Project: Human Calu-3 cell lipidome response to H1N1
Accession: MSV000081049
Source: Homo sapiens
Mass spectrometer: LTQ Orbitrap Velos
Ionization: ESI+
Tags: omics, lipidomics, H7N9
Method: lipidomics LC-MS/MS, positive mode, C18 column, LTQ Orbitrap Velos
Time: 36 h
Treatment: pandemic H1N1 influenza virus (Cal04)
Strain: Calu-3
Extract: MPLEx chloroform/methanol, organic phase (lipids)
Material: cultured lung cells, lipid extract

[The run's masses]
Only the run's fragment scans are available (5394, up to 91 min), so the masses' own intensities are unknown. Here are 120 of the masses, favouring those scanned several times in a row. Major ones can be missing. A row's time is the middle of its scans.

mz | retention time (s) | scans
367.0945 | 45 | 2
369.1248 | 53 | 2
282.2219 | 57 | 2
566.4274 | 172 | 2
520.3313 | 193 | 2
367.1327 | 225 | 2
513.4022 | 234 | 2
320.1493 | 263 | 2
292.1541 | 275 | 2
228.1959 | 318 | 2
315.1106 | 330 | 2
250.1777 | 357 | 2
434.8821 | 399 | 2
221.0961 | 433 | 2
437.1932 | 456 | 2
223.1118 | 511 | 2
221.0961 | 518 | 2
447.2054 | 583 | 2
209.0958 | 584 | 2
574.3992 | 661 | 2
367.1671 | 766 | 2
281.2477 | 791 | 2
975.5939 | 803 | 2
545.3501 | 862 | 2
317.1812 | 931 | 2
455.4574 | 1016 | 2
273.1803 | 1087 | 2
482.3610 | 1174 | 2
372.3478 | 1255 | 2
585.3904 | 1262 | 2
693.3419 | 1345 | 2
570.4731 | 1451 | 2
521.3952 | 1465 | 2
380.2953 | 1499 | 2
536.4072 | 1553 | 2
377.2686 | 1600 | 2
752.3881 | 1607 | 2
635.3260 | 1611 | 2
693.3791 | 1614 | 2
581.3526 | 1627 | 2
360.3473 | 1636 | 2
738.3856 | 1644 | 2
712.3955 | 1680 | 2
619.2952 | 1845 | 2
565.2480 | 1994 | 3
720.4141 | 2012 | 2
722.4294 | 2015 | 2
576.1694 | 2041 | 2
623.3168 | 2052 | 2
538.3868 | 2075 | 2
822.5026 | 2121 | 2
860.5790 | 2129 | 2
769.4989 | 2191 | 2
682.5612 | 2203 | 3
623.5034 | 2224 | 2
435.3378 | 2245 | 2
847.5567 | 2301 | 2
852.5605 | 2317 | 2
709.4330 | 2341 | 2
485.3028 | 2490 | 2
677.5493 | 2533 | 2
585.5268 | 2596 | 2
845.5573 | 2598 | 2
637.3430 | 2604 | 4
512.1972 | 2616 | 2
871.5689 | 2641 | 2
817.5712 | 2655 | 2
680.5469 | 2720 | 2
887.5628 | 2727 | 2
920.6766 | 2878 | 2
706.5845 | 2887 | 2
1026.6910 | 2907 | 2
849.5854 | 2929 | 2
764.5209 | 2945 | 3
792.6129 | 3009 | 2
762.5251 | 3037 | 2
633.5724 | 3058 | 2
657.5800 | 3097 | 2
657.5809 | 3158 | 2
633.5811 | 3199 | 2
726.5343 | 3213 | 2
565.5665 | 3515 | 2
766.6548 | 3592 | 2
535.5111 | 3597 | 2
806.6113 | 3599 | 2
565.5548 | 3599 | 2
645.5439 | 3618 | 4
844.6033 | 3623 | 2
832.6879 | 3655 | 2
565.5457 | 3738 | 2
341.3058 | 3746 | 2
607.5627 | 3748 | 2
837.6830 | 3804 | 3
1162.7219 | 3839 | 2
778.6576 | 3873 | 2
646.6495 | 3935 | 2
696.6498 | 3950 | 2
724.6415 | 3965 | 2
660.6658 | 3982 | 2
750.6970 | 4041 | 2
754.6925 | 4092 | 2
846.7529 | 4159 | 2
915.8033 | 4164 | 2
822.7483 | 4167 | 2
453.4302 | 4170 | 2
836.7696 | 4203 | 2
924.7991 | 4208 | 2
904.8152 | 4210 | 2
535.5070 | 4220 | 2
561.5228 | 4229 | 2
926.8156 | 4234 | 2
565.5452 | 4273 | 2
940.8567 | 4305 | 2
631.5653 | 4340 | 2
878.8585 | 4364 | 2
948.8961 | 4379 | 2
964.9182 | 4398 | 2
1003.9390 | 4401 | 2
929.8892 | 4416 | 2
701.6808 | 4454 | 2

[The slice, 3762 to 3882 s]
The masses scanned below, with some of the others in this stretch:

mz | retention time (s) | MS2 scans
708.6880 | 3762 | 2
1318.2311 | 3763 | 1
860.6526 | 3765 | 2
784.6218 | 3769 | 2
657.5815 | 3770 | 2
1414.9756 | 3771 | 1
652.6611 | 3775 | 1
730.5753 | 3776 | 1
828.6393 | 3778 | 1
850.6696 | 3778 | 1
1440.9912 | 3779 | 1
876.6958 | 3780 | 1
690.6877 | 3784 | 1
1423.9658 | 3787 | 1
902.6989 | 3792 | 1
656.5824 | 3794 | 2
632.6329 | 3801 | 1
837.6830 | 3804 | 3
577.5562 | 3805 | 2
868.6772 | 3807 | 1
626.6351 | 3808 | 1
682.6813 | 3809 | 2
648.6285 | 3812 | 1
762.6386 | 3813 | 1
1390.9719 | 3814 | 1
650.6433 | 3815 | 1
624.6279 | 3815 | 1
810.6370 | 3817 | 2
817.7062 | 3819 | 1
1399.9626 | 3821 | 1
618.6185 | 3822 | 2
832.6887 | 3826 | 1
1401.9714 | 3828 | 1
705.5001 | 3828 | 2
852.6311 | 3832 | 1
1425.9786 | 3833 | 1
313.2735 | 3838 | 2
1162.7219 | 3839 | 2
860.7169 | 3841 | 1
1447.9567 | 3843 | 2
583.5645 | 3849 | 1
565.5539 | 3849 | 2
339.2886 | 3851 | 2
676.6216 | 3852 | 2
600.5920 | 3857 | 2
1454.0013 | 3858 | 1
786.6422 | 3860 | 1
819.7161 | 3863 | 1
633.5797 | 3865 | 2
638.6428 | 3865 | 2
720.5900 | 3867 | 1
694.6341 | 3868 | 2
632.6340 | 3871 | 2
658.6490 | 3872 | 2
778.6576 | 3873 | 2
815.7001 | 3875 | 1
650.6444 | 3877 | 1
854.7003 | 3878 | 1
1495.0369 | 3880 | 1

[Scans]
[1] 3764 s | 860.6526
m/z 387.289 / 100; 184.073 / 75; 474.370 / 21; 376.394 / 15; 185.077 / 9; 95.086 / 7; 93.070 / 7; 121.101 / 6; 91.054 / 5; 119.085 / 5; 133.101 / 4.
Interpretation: Ion formula C51H91NO7P+; adduct and structure open. Estimated probability 0.93. Likely class: Glycerophospholipids.
Peaks: 91.054 = C7H7+; 93.070 = C7H9+; 95.086 = C7H11+; 119.085 = C9H11+; 121.101 = C9H13+; 133.101 = C10H13+; 184.073 = C5H15NO4P+; 376.394 = C26H50N+; 387.289 = C25H39O3+; 474.370 = C26H53NO4P+

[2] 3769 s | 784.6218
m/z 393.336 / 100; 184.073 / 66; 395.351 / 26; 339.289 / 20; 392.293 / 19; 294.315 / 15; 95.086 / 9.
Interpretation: Ion formula C45H87NO7P+; adduct and structure open. Estimated probability 1.00.
Peaks: 95.086 = C7H11+; 184.073 = C5H15NO4P+; 294.315 = C20H40N+; 339.289 = C21H39O3+; 393.336 = C25H45O3+; 395.351 = C25H47O3+

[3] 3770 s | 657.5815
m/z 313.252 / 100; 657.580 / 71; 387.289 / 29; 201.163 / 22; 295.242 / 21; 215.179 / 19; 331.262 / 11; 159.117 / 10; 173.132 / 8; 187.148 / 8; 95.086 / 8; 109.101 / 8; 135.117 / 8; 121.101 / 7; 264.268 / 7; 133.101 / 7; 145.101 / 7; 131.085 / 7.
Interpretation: Ion formula C43H77O4+; adduct and structure open. Estimated probability 1.00.
Peaks: 95.086 = C7H11+; 109.101 = C8H13+; 121.101 = C9H13+; 131.085 = C10H11+; 133.101 = C10H13+; 135.117 = C10H15+; 145.101 = C11H13+; 159.117 = C12H15+; 173.132 = C13H17+; 187.148 = C14H19+; 201.163 = C15H21+; 215.179 = C16H23+; 295.242 = C22H31+; 313.252 = C22H33O+; 331.262 = C22H35O2+; 387.289 = C25H39O3+; 657.580 = C43H77O4+ (precursor)

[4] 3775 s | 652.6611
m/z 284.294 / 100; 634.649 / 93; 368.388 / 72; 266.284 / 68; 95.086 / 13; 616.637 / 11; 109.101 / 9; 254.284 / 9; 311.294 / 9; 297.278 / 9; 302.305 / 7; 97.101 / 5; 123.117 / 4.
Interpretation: Likely formula C42H85NO3 ([M+H]+, ion C42H86NO3+). Estimated probability 0.97. Likely class: Sphingolipids.
Peaks: 95.086 = C7H11+; 97.101 = C7H13+; 109.101 = C8H13+; 123.117 = C9H15+; 254.284 = C17H36N+; 266.284 = C18H36N+; 284.294 = C18H38NO+; 297.278 = C19H37O2+; 302.305 = C18H40NO2+; 311.294 = C20H39O2+; 368.388 = C24H50NO+; 616.637 = C42H82NO+ (loss of 2 H2O); 634.649 = C42H84NO2+ (loss of H2O)

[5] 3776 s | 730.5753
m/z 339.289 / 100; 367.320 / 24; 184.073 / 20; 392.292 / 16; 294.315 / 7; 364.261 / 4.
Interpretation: Ion formula C41H81NO7P+; adduct and structure open. Estimated probability 0.99.
Peaks: 184.073 = C5H15NO4P+; 294.315 = C20H40N+; 339.289 = C21H39O3+; 364.261 = C18H39NO4P+; 367.320 = C23H43O3+; 392.292 = C20H43NO4P+

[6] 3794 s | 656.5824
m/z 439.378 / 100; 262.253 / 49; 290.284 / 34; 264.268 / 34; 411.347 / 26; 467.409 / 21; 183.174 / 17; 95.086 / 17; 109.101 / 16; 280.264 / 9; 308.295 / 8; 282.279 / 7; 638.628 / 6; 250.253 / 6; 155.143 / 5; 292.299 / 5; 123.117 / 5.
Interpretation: Ion formula C39H78NO6+; adduct and structure open. Estimated probability 1.00. Likely class: Glycerolipids.
Peaks: 95.086 = C7H11+; 109.101 = C8H13+; 123.117 = C9H15+; 155.143 = C10H19O+; 183.174 = C12H23O+; 250.253 = C17H32N+; 262.253 = C18H32N+; 264.268 = C18H34N+; 280.264 = C18H34NO+; 282.279 = C18H36NO+; 290.284 = C20H36N+; 292.299 = C20H38N+; 308.295 = C20H38NO+; 411.347 = C25H47O4+; 439.378 = C27H51O4+; 467.409 = C29H55O4+

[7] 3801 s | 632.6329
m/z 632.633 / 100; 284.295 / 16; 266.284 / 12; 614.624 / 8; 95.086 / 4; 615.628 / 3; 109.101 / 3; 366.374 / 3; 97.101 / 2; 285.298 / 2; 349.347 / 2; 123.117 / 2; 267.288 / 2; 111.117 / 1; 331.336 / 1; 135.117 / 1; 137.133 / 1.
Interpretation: Ion formula C42H82NO2+; adduct and structure open. Estimated probability 0.99.
Peaks: 95.086 = C7H11+; 97.101 = C7H13+; 109.101 = C8H13+; 111.117 = C8H15+; 123.117 = C9H15+; 135.117 = C10H15+; 137.133 = C10H17+; 266.284 = C18H36N+; 284.295 = C18H38NO+; 331.336 = C24H43+; 349.347 = C24H45O+; 366.374 = C24H48NO+; 614.624 = C42H80NO+ (loss of H2O); 632.633 = C42H82NO2+ (precursor)

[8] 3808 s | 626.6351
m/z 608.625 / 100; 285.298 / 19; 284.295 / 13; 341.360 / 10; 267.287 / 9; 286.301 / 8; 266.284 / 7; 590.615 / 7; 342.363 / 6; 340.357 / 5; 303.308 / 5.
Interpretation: Tentative composition C40H82NO3+. The selected precursor is its M+2 isotope peak.

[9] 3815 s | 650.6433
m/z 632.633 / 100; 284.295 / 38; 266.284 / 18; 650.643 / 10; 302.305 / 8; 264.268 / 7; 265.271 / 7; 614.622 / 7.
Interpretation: Ion formula C42H84NO3+; adduct and structure open. Estimated probability 1.00.
Peaks: 264.268 = C18H34N+; 266.284 = C18H36N+; 284.295 = C18H38NO+; 302.305 = C18H40NO2+; 614.622 = C42H80NO+ (loss of 2 H2O); 632.633 = C42H82NO2+ (loss of H2O); 650.643 = C42H84NO3+ (precursor)

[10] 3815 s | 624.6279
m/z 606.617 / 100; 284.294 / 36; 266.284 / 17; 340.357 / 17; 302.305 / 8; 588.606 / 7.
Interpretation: [M+H]+ of Cer 40:0;O2, C40H81NO3; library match, given at the level the spectrum supports. Only the total of carbons and double bonds is known.
Peaks: 266.284 = C18H36N+; 284.294 = C18H38NO+; 302.305 = C18H40NO2+; 340.357 = C22H46NO+; 588.606 = C40H78NO+ (loss of 2 H2O); 606.617 = C40H80NO2+ (loss of H2O)

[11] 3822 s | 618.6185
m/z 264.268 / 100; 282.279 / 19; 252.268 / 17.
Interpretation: [M+H-H2O]+ of Cer 18:1;O2/23:0, C41H81NO3 (rule-based lipid annotation). Double-bond positions are not determined.
Peaks: 252.268 = C17H34N+; 264.268 = C18H34N+; 282.279 = C18H36NO+

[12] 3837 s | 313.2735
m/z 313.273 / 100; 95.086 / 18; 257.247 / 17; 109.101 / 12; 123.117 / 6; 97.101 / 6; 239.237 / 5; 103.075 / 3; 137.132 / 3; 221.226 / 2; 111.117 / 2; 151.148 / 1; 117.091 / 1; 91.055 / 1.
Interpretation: Ion formula C19H37O3+; adduct and structure open. Estimated probability 1.00.
Peaks: 91.055 = C7H7+; 95.086 = C7H11+; 97.101 = C7H13+; 103.075 = C5H11O2+; 109.101 = C8H13+; 111.117 = C8H15+; 117.091 = C6H13O2+; 123.117 = C9H15+; 137.132 = C10H17+; 151.148 = C11H19+; 221.226 = C16H29+ (loss of C3H8O3); 239.237 = C16H31O+ (loss of C3H6O2); 257.247 = C16H33O2+ (loss of C3H4O); 313.273 = C19H37O3+ (precursor)

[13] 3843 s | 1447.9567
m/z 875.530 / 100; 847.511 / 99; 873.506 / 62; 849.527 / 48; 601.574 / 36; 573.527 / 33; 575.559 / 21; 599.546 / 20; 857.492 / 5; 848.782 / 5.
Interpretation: Tentative composition C79H142NaO17P2+. This ion alone may not settle the call. Much of the strong signal is not assigned to this ion.

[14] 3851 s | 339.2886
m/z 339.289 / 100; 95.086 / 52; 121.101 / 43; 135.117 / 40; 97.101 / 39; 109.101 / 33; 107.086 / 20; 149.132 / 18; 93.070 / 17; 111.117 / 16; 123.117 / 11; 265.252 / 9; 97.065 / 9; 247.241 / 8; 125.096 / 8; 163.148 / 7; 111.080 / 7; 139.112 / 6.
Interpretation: Ion formula C21H39O3+; adduct and structure open. Estimated probability 1.00.
Peaks: 93.070 = C7H9+; 95.086 = C7H11+; 97.065 = C6H9O+; 97.101 = C7H13+; 107.086 = C8H11+; 109.101 = C8H13+; 111.080 = C7H11O+; 111.117 = C8H15+; 121.101 = C9H13+; 123.117 = C9H15+; 125.096 = C8H13O+; 135.117 = C10H15+; 139.112 = C9H15O+; 149.132 = C11H17+; 163.148 = C12H19+; 247.241 = C18H31+ (loss of C3H8O3); 265.252 = C18H33O+ (loss of C3H6O2); 339.289 = C21H39O3+ (precursor)

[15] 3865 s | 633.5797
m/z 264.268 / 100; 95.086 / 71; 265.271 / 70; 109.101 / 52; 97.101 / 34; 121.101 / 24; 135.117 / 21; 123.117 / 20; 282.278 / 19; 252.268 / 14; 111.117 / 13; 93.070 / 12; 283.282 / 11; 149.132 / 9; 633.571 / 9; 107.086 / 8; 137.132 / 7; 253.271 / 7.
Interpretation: Tentative composition C41H77O4+. A better scan would help confirm this. Estimated probability 0.62.
Peaks: 93.070 = C7H9+; 95.086 = C7H11+; 97.101 = C7H13+; 107.086 = C8H11+; 109.101 = C8H13+; 111.117 = C8H15+; 121.101 = C9H13+; 123.117 = C9H15+; 135.117 = C10H15+; 137.132 = C10H17+; 149.132 = C11H17+

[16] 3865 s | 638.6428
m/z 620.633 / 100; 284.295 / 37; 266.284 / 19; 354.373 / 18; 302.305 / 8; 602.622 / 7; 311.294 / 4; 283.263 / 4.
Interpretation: Probably Cer 41:0;O2, C41H83NO3, as [M+H]+. Estimated probability 0.82.
Peaks: 266.284 = C18H36N+; 283.263 = C18H35O2+; 284.295 = C18H38NO+; 302.305 = C18H40NO2+; 311.294 = C20H39O2+; 354.373 = C23H48NO+; 602.622 = C41H80NO+ (loss of 2 H2O); 620.633 = C41H82NO2+ (loss of H2O)

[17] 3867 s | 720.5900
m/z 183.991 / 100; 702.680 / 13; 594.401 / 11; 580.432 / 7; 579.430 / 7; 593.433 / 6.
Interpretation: Tentative composition C40H83NO7P+.

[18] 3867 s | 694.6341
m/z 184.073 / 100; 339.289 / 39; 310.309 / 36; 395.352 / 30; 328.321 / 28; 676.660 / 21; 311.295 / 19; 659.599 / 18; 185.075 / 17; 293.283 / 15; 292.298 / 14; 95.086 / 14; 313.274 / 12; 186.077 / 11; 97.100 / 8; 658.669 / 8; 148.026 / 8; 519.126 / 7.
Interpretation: Formula only (level 4): ion C43H84NO5+; adduct uncertain.
Peaks: 95.086 = C7H11+; 97.100 = C7H13+; 292.298 = C20H38N+; 293.283 = C20H37O+; 310.309 = C20H40NO+; 311.295 = C20H39O2+; 313.274 = C19H37O3+; 328.321 = C20H42NO2+; 339.289 = C21H39O3+; 395.352 = C25H47O3+; 659.599 = C43H79O4+ (loss of H2O + NH3)

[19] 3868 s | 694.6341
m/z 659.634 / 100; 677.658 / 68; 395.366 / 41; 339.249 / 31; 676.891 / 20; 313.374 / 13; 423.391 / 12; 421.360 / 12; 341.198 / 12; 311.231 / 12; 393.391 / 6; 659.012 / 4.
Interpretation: Tentative composition C43H84NO5+. Much of the strong signal is not assigned to this ion.

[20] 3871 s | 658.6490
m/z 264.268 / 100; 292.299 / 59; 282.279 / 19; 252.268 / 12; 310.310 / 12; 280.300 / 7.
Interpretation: Fragments are those of a ceramide. Mass fits Cer 44:2;O2, C44H85NO3, as [M+H-H2O]+.
Peaks: 252.268 = C17H34N+; 264.268 = C18H34N+; 280.300 = C19H38N+; 282.279 = C18H36NO+; 292.299 = C20H38N+; 310.310 = C20H40NO+

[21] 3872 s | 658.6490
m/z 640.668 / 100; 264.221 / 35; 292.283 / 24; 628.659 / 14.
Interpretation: Ion formula C44H84NO2+; adduct and structure open. A better scan would help confirm this. Much of the strong signal is not assigned to this ion.

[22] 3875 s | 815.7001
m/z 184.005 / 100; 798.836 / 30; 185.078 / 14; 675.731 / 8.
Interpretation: Tentative composition C47H96N2O6P+.

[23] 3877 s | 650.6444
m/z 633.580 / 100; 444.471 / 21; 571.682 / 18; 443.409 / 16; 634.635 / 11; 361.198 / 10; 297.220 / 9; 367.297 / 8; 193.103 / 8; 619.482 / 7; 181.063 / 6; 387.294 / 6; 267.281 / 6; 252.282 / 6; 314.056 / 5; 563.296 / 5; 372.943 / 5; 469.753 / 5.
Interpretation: Tentative composition C42H84NO3+. Much of the strong signal is not assigned to this ion.

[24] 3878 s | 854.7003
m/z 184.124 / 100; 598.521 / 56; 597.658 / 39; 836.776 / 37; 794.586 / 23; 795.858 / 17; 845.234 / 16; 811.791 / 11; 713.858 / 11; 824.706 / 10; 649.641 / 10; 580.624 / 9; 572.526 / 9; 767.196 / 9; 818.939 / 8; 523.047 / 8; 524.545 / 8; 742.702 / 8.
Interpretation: Tentative composition C50H97NO7P+. A better scan would help confirm this.

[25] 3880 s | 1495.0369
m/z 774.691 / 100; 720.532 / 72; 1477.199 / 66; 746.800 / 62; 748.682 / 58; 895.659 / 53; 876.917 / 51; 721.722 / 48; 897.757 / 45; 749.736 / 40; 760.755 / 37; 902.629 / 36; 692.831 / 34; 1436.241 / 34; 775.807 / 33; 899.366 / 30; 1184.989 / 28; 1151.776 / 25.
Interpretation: Tentative composition C83H150NO17P2+. Much of the strong signal is not assigned to this ion.

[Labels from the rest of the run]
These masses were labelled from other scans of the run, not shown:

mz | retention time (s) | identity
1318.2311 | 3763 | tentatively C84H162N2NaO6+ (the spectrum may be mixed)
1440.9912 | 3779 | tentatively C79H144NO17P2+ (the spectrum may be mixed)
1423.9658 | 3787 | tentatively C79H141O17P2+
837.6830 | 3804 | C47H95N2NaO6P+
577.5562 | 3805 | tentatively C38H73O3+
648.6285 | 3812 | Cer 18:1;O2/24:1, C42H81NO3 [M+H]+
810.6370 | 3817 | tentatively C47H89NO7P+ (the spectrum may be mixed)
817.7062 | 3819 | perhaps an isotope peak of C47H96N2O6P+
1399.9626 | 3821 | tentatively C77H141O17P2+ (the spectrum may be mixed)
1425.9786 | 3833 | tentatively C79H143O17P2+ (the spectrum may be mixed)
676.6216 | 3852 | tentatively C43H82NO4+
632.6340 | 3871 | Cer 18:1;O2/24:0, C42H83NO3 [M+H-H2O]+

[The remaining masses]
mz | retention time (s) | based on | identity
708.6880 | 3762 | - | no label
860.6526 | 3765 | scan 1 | C51H91NO7P+
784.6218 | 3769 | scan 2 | C45H87NO7P+
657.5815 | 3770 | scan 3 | C43H77O4+
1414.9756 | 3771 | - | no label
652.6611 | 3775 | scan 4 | probably C42H85NO3 [M+H]+
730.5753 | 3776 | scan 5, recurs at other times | C41H81NO7P+ (perhaps background, or a peak's tail)
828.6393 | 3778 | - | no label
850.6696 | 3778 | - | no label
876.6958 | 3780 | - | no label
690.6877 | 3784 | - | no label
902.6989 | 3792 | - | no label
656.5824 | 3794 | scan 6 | C39H78NO6+
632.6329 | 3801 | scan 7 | C42H82NO2+
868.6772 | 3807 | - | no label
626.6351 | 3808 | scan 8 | perhaps an isotope peak of C40H82NO3+
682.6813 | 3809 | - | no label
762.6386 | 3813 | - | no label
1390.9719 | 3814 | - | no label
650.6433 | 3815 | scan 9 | C42H84NO3+
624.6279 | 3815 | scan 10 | putatively Cer 40:0;O2, C40H81NO3 [M+H]+
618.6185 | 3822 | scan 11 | Cer 18:1;O2/23:0, C41H81NO3 [M+H-H2O]+
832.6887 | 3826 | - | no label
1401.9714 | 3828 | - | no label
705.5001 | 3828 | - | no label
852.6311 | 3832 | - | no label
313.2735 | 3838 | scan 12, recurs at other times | C19H37O3+ (perhaps background, or a peak's tail)
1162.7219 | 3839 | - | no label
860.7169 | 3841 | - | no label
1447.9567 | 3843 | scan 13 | tentatively C79H142NaO17P2+ (the spectrum may be mixed)
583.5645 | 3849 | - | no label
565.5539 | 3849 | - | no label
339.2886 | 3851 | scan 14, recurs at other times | C21H39O3+ (perhaps background, or a peak's tail)
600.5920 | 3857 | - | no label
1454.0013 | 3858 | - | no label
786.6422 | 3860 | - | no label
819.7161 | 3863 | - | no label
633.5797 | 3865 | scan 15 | tentatively C41H77O4+
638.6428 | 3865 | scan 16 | likely Cer 41:0;O2, C41H83NO3 [M+H]+
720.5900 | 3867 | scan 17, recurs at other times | tentatively C40H83NO7P+ (perhaps background, or a peak's tail)
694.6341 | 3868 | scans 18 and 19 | C43H84NO5+
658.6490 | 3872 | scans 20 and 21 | Cer 44:2;O2, C44H85NO3 [M+H-H2O]+
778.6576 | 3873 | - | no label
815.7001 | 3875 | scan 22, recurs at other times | tentatively C47H96N2O6P+ (perhaps background, or a peak's tail)
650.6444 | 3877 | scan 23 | tentatively C42H84NO3+ (the spectrum may be mixed)
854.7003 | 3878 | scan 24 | tentatively C50H97NO7P+
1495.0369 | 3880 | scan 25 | tentatively C83H150NO17P2+ (the spectrum may be mixed)